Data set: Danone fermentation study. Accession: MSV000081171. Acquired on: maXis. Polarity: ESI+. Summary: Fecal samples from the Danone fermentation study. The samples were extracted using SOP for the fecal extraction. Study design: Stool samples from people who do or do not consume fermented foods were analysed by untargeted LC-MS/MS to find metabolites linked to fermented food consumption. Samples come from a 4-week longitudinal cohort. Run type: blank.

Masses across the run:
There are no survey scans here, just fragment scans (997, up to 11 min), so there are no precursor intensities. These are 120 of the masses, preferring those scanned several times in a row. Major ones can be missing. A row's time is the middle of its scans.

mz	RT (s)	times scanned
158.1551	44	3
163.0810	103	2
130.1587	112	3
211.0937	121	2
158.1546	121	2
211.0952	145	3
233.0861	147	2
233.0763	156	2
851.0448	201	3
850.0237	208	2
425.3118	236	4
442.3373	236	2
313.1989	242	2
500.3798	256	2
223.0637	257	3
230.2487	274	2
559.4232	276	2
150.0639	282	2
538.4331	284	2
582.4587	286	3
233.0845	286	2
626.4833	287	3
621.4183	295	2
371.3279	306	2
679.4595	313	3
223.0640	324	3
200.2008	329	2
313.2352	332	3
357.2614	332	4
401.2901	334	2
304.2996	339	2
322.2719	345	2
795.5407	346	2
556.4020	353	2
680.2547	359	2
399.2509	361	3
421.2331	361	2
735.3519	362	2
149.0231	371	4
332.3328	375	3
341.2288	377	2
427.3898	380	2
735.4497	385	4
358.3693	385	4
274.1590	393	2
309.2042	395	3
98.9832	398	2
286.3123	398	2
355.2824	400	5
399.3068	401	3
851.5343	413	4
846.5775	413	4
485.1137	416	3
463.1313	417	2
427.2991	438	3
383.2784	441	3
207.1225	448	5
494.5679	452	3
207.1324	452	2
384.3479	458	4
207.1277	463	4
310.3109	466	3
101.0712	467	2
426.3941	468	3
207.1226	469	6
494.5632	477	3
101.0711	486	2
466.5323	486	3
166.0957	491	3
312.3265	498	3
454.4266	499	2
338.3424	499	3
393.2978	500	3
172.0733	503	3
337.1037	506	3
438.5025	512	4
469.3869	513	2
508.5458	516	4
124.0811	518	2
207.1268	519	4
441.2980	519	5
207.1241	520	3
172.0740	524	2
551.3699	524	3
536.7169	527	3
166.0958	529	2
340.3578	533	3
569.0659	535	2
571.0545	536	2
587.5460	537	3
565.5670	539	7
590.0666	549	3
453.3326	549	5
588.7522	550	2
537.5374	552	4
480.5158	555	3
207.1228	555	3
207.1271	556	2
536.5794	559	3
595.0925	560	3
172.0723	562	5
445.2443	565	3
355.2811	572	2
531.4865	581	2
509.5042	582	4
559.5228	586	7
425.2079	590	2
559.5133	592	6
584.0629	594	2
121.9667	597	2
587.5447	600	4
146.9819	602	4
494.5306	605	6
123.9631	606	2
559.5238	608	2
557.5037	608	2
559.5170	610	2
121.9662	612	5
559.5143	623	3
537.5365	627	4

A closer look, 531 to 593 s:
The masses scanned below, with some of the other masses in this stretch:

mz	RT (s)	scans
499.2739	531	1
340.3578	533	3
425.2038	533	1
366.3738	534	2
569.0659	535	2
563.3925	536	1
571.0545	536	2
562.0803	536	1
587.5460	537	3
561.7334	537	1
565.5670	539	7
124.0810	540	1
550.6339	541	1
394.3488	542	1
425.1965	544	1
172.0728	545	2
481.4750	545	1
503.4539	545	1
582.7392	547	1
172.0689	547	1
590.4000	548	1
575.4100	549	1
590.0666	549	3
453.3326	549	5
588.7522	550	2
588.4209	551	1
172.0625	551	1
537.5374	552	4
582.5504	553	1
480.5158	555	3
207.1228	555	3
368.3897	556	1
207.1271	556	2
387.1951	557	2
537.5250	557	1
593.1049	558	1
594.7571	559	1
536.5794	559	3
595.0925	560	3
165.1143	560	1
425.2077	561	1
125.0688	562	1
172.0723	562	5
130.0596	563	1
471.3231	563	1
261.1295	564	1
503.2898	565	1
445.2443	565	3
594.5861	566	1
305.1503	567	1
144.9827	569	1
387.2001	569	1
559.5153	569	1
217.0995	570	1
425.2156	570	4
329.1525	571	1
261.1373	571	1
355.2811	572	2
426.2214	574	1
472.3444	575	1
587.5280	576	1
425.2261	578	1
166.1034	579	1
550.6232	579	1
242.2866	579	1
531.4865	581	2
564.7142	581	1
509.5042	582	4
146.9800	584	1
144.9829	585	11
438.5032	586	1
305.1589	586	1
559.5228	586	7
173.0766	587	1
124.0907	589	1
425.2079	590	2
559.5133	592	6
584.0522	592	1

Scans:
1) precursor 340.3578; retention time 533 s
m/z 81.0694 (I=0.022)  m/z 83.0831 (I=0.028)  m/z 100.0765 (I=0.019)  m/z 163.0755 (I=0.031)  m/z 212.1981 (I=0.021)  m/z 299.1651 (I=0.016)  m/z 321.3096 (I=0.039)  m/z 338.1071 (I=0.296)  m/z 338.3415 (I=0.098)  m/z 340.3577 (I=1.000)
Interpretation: Composition C22H46NO+; not identified further. A better scan would help confirm this.

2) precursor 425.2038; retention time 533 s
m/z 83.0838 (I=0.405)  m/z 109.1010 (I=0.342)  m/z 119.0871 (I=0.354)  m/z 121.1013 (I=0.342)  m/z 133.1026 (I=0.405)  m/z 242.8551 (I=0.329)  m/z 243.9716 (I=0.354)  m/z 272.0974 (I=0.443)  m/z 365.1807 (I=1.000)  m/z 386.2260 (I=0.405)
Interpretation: Neutral losses: C2H4O2 to 365.1807. By mass alone: 121.1013 C9H13+, 109.1010 C8H13+.

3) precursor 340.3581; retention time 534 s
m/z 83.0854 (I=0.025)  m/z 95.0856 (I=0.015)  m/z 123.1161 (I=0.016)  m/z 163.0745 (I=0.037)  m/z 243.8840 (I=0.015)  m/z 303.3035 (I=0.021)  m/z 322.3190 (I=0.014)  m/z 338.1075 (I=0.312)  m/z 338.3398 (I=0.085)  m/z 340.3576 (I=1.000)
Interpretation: Composition C22H46NO+; not identified further. A better scan would help confirm this.

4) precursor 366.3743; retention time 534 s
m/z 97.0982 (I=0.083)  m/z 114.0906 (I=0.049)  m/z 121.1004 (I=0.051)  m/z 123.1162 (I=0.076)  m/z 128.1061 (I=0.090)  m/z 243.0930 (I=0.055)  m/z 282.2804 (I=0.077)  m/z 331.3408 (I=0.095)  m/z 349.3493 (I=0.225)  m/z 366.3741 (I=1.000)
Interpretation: Tentative composition C24H48NO+.

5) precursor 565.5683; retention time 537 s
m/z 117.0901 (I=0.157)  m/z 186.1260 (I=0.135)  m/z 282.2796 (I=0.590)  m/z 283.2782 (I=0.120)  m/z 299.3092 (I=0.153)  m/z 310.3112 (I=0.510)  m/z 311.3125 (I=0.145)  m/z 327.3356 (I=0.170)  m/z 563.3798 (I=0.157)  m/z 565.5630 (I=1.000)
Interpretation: Tentatively N-[2-(hexadecanoylamino)ethyl]octadecanamide, CCCCCCCCCCCCCCCCCC(=O)NCCNC(=O)CCCCCCCCCCCCCCC or a related isomer (C36H72N2O2, [M+H]+). A better scan would help confirm this.
Peaks:
  117.0901 C6H13O2+
  282.2796 C18H36NO+
  310.3112 C20H40NO+
  327.3356 C20H43N2O+
  565.5630 C36H73N2O2+ precursor

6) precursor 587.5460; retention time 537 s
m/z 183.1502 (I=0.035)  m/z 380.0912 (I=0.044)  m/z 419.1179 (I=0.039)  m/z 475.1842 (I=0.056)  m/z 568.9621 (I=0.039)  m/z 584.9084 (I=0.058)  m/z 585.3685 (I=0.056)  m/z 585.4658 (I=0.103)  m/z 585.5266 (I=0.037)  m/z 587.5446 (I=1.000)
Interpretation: Composition C36H72N2NaO2+; not identified further. Another ion of the same compound would help confirm this.

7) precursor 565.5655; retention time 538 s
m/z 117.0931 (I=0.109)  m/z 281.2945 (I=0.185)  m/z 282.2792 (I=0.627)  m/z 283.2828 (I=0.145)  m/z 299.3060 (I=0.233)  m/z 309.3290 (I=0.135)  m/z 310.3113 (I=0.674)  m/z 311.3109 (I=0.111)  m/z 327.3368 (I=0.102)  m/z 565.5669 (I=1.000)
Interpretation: [M+H]+ of C36H72N2O2; probably N-[2-(hexadecanoylamino)ethyl]octadecanamide, CCCCCCCCCCCCCCCCCC(=O)NCCNC(=O)CCCCCCCCCCCCCCC or a near isomer.
Peaks:
  281.2945 C18H37N2+
  282.2792 C18H36NO+
  299.3060 C18H39N2O+
  310.3113 C20H40NO+
  327.3368 C20H43N2O+
  565.5669 C36H73N2O2+ precursor

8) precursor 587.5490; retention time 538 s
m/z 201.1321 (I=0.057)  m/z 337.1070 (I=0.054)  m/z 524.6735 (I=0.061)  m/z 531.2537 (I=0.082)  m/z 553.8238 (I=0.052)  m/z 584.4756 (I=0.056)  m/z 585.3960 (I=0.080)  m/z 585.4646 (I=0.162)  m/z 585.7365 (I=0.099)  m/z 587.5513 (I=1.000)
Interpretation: Composition C36H72N2NaO2+; not identified further. Another ion of the same compound would help confirm this.

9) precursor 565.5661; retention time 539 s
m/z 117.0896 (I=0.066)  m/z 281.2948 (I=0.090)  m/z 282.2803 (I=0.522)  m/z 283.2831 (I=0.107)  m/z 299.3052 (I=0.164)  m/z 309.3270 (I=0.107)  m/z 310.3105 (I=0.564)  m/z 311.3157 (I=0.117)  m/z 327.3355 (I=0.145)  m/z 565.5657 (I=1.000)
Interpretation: [M+H]+ of C36H72N2O2; probably N-[2-(hexadecanoylamino)ethyl]octadecanamide, CCCCCCCCCCCCCCCCCC(=O)NCCNC(=O)CCCCCCCCCCCCCCC or a near isomer.
Peaks:
  281.2948 C18H37N2+
  282.2803 C18H36NO+
  299.3052 C18H39N2O+
  309.3270 C20H41N2+
  310.3105 C20H40NO+
  327.3355 C20H43N2O+
  565.5657 C36H73N2O2+ precursor

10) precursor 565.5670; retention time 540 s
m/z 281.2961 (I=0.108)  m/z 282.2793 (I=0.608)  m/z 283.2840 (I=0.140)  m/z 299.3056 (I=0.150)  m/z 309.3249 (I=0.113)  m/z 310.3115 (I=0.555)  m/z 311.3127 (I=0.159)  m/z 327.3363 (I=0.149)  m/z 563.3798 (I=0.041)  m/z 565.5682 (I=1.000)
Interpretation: [M+H]+ of C36H72N2O2; probably N-[2-(hexadecanoylamino)ethyl]octadecanamide, CCCCCCCCCCCCCCCCCC(=O)NCCNC(=O)CCCCCCCCCCCCCCC or a near isomer.
Peaks:
  281.2961 C18H37N2+
  282.2793 C18H36NO+
  299.3056 C18H39N2O+
  309.3249 C20H41N2+
  310.3115 C20H40NO+
  327.3363 C20H43N2O+
  565.5682 C36H73N2O2+ precursor

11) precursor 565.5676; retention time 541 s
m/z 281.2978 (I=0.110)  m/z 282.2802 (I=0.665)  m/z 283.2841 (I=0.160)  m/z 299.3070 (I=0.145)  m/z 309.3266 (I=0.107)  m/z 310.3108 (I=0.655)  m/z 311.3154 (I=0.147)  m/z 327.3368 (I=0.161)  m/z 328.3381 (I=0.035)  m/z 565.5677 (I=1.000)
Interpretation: [M+H]+ of C36H72N2O2; probably N-[2-(hexadecanoylamino)ethyl]octadecanamide, CCCCCCCCCCCCCCCCCC(=O)NCCNC(=O)CCCCCCCCCCCCCCC or a near isomer.
Peaks:
  282.2802 C18H36NO+
  299.3070 C18H39N2O+
  309.3266 C20H41N2+
  310.3108 C20H40NO+
  327.3368 C20H43N2O+
  565.5677 C36H73N2O2+ precursor

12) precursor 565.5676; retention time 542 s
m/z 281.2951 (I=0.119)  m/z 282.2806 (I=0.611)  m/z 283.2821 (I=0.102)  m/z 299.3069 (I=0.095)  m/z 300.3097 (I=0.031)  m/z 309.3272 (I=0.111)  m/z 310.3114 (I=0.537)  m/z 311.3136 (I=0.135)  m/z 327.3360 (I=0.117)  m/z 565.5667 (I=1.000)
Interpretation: Tentative composition C36H73N2O2+. The call may need more than this one scan.
Structure candidates for C36H72N2O2 [M+H]+, most likely first:
  N-[2-(hexadecanoylamino)ethyl]octadecanamide, CCCCCCCCCCCCCCCCCC(=O)NCCNC(=O)CCCCCCCCCCCCCCC (0.11)
  CCCCCCCCCCCCCCCC(=O)NCCN(CC)C(=O)CCCCCCCCCCCCCCC (in silico) (0.05)
  not listed (0.84)
Peaks:
  281.2951 C18H37N2+
  299.3069 C18H39N2O+
  309.3272 C20H41N2+
  310.3114 C20H40NO+
  327.3360 C20H43N2O+
  565.5667 C36H73N2O2+ precursor

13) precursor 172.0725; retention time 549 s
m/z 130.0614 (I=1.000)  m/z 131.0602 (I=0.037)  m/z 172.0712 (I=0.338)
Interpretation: Tentative composition C6H10N3O3+.
Peaks:
  130.0614 C4H8N3O2+
  172.0712 C6H10N3O3+ precursor

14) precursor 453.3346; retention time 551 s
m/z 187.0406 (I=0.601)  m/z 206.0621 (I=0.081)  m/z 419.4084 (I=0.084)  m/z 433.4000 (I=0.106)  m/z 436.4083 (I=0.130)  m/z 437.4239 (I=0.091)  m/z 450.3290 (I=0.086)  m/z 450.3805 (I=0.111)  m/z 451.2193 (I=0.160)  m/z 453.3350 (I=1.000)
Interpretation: Unassigned.

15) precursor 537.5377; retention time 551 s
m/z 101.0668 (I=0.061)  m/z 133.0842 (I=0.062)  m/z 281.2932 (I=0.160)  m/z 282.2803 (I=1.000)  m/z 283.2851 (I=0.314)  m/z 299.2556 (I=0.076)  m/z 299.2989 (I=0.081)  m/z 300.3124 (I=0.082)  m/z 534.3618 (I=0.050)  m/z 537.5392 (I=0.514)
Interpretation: Ranked ion formulas (unconfirmed): C34H69N2O2+ 0.11.

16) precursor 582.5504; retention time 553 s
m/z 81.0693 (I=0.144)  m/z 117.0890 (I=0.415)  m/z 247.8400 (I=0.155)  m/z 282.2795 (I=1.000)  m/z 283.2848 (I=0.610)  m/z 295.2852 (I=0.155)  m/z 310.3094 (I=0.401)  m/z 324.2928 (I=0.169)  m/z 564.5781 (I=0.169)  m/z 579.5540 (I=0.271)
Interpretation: By mass alone: 81.0693 C6H9+.

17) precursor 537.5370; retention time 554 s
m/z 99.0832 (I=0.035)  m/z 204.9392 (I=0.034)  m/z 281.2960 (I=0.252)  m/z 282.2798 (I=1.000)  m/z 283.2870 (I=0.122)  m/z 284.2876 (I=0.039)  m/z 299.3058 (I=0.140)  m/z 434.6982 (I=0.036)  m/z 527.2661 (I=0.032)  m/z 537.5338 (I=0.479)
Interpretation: C34H69N2O2+; most likely C34H68N2O2 as [M+H]+. No structure assigned.
Structure candidates for C34H68N2O2 [M+H]+, most likely first:
  N-[2-(hexadecanoylamino)ethyl]hexadecanamide, CCCCCCCCCCCCCCCC(=O)NCCNC(=O)CCCCCCCCCCCCCCC (0.60)
  not listed (0.40)
Peaks:
  281.2960 C18H37N2+
  282.2798 C18H36NO+
  299.3058 C18H39N2O+
  537.5338 C34H69N2O2+ precursor

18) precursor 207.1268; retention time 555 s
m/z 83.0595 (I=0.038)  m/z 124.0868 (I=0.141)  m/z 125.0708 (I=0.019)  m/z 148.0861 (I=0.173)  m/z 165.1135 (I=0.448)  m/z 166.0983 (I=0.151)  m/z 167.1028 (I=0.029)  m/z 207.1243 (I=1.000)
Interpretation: Unknown.

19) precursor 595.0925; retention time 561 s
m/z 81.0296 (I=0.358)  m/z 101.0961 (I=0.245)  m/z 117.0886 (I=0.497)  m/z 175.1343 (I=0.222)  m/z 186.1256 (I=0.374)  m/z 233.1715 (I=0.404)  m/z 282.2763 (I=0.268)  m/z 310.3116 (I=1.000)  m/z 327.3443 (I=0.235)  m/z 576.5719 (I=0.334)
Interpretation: By mass alone: 101.0961 C6H13O+.

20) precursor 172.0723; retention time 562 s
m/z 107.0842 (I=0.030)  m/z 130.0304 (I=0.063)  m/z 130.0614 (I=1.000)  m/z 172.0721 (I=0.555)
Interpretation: C6H10N3O3+; most likely C6H9N3O3 as [M+H]+. No structure assigned. A better scan would help confirm this.
Peaks:
  130.0614 C4H8N3O2+
  172.0721 C6H10N3O3+ precursor

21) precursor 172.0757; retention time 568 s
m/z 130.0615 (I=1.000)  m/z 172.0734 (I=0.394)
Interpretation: Tentative composition C11H10NO+. Some main peaks are unassigned, so the spectrum may be mixed.

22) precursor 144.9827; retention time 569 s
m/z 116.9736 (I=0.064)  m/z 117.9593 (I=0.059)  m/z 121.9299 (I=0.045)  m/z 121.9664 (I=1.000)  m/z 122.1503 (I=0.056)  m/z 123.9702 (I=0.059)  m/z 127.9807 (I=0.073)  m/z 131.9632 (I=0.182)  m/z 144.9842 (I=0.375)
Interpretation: Reads as inorganic or metal-containing ion.

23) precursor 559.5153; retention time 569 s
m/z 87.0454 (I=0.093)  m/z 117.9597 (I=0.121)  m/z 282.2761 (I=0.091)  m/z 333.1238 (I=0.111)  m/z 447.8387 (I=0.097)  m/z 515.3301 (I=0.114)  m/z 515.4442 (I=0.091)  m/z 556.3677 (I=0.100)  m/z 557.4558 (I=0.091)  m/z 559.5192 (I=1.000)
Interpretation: Tentative composition C34H68N2NaO2+. Another ion of the same compound would help confirm this.

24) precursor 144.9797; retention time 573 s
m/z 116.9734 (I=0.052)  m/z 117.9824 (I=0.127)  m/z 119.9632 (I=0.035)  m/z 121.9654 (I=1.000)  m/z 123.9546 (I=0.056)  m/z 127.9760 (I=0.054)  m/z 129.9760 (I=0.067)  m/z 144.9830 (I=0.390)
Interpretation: Reads as inorganic or metal-containing ion.

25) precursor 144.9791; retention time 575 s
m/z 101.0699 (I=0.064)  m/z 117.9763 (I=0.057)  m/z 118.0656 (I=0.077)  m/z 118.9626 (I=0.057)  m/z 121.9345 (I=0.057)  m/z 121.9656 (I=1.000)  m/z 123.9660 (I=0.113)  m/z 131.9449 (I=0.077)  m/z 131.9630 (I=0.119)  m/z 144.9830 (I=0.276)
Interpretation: Reads as inorganic or metal-containing ion.

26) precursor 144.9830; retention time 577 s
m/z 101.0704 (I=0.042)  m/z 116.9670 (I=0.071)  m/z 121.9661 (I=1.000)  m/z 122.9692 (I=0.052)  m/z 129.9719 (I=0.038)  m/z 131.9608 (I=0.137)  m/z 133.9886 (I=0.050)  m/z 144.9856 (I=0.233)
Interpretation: Reads as inorganic or metal-containing ion.

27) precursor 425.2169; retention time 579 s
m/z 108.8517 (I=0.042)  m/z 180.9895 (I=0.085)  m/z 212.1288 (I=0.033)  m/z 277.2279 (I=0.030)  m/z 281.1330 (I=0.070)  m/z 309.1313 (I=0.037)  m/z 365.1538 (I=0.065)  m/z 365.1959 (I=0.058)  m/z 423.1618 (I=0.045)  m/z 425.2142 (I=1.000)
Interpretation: Neutral losses: C2H4O2 to 365.1959.

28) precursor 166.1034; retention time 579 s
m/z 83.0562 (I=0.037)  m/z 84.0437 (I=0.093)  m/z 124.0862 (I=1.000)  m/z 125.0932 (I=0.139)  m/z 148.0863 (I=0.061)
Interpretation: Not annotated.

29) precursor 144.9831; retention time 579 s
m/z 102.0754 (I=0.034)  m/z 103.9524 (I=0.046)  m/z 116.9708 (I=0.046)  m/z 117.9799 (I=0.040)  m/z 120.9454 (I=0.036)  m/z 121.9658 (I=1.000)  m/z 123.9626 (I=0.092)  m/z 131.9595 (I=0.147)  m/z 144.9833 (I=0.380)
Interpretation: Reads as inorganic or metal-containing ion.

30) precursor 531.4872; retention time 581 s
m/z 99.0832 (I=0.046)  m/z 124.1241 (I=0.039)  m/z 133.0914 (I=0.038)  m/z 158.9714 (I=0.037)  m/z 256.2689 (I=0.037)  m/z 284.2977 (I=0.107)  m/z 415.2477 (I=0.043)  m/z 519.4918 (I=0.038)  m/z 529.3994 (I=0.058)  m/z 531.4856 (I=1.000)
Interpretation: Composition C32H64N2NaO2+; not identified further. Another ion of the same compound would help confirm this.

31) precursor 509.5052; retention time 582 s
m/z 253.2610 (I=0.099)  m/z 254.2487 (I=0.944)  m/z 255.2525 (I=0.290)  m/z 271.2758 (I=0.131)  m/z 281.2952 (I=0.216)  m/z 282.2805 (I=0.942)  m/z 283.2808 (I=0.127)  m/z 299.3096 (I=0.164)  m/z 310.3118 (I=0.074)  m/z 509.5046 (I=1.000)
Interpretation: Tentative composition C32H65N2O2+. A better scan would help confirm this.

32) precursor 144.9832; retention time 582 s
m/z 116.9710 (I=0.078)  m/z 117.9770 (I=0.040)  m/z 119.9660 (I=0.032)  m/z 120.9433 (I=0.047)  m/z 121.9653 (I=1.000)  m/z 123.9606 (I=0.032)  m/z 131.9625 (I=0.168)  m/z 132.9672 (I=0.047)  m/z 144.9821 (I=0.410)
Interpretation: Reads as inorganic or metal-containing ion.

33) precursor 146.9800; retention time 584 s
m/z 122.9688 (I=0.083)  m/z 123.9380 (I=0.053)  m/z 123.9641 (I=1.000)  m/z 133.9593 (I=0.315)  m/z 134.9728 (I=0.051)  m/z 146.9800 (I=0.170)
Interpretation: Reads as inorganic or metal-containing ion.

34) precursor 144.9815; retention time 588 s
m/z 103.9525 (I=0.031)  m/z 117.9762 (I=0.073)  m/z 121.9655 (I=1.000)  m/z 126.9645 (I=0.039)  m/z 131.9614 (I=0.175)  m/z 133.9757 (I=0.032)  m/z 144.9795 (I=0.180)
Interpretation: Reads as inorganic or metal-containing ion.

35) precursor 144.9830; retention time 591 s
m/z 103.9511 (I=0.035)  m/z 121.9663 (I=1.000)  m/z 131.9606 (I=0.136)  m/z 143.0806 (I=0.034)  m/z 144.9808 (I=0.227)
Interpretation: Reads as inorganic or metal-containing ion.

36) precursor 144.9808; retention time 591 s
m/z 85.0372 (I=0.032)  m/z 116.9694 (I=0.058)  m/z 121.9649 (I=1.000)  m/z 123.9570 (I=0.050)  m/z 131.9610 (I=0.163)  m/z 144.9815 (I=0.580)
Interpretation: Reads as inorganic or metal-containing ion.

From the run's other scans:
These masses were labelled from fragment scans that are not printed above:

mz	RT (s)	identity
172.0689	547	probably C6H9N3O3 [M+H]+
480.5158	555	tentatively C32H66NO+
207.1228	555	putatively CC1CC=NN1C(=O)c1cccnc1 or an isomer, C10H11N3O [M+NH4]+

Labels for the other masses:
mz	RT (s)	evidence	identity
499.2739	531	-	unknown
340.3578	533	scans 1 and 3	probably C22H46NO+
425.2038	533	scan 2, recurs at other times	unknown (perhaps background, or a peak's tail)
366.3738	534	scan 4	tentatively C24H48NO+
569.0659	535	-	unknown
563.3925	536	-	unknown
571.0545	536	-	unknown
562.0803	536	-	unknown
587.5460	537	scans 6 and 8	probably C36H72N2NaO2+
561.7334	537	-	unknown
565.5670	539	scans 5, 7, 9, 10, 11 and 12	likely N-[2-(hexadecanoylamino)ethyl]octadecanamide or an isomer, C36H72N2O2 [M+H]+, usually a lab contaminant
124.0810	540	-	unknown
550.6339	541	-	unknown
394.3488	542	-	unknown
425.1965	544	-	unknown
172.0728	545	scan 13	tentatively C6H10N3O3+
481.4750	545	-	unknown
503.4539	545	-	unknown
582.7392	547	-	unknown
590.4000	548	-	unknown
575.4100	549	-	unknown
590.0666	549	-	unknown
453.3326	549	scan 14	unknown
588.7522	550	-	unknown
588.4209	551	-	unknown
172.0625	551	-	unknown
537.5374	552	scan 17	probably C34H68N2O2 [M+H]+
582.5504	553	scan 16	unknown
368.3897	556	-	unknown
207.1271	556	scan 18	unknown
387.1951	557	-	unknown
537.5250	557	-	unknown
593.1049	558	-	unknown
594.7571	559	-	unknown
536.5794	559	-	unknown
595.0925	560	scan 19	unknown
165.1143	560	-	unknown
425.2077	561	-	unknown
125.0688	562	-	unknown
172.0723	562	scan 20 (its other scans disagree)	probably C6H9N3O3 [M+H]+
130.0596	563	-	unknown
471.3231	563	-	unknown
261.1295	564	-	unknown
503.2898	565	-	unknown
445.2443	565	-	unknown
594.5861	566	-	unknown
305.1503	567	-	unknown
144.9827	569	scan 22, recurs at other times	probably an inorganic or metal-containing ion (perhaps background, or a peak's tail)
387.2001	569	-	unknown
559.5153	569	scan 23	tentatively C34H68N2NaO2+
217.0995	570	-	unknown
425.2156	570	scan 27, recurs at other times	unknown (perhaps background, or a peak's tail)
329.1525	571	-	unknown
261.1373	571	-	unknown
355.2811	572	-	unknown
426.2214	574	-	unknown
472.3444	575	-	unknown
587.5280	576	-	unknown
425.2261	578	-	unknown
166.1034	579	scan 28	unknown
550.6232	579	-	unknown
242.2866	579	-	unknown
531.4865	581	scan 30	probably C32H64N2NaO2+
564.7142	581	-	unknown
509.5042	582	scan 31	tentatively C32H65N2O2+
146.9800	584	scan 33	probably an inorganic or metal-containing ion
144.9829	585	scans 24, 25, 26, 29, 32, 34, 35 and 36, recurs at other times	probably an inorganic or metal-containing ion (perhaps background, or a peak's tail)
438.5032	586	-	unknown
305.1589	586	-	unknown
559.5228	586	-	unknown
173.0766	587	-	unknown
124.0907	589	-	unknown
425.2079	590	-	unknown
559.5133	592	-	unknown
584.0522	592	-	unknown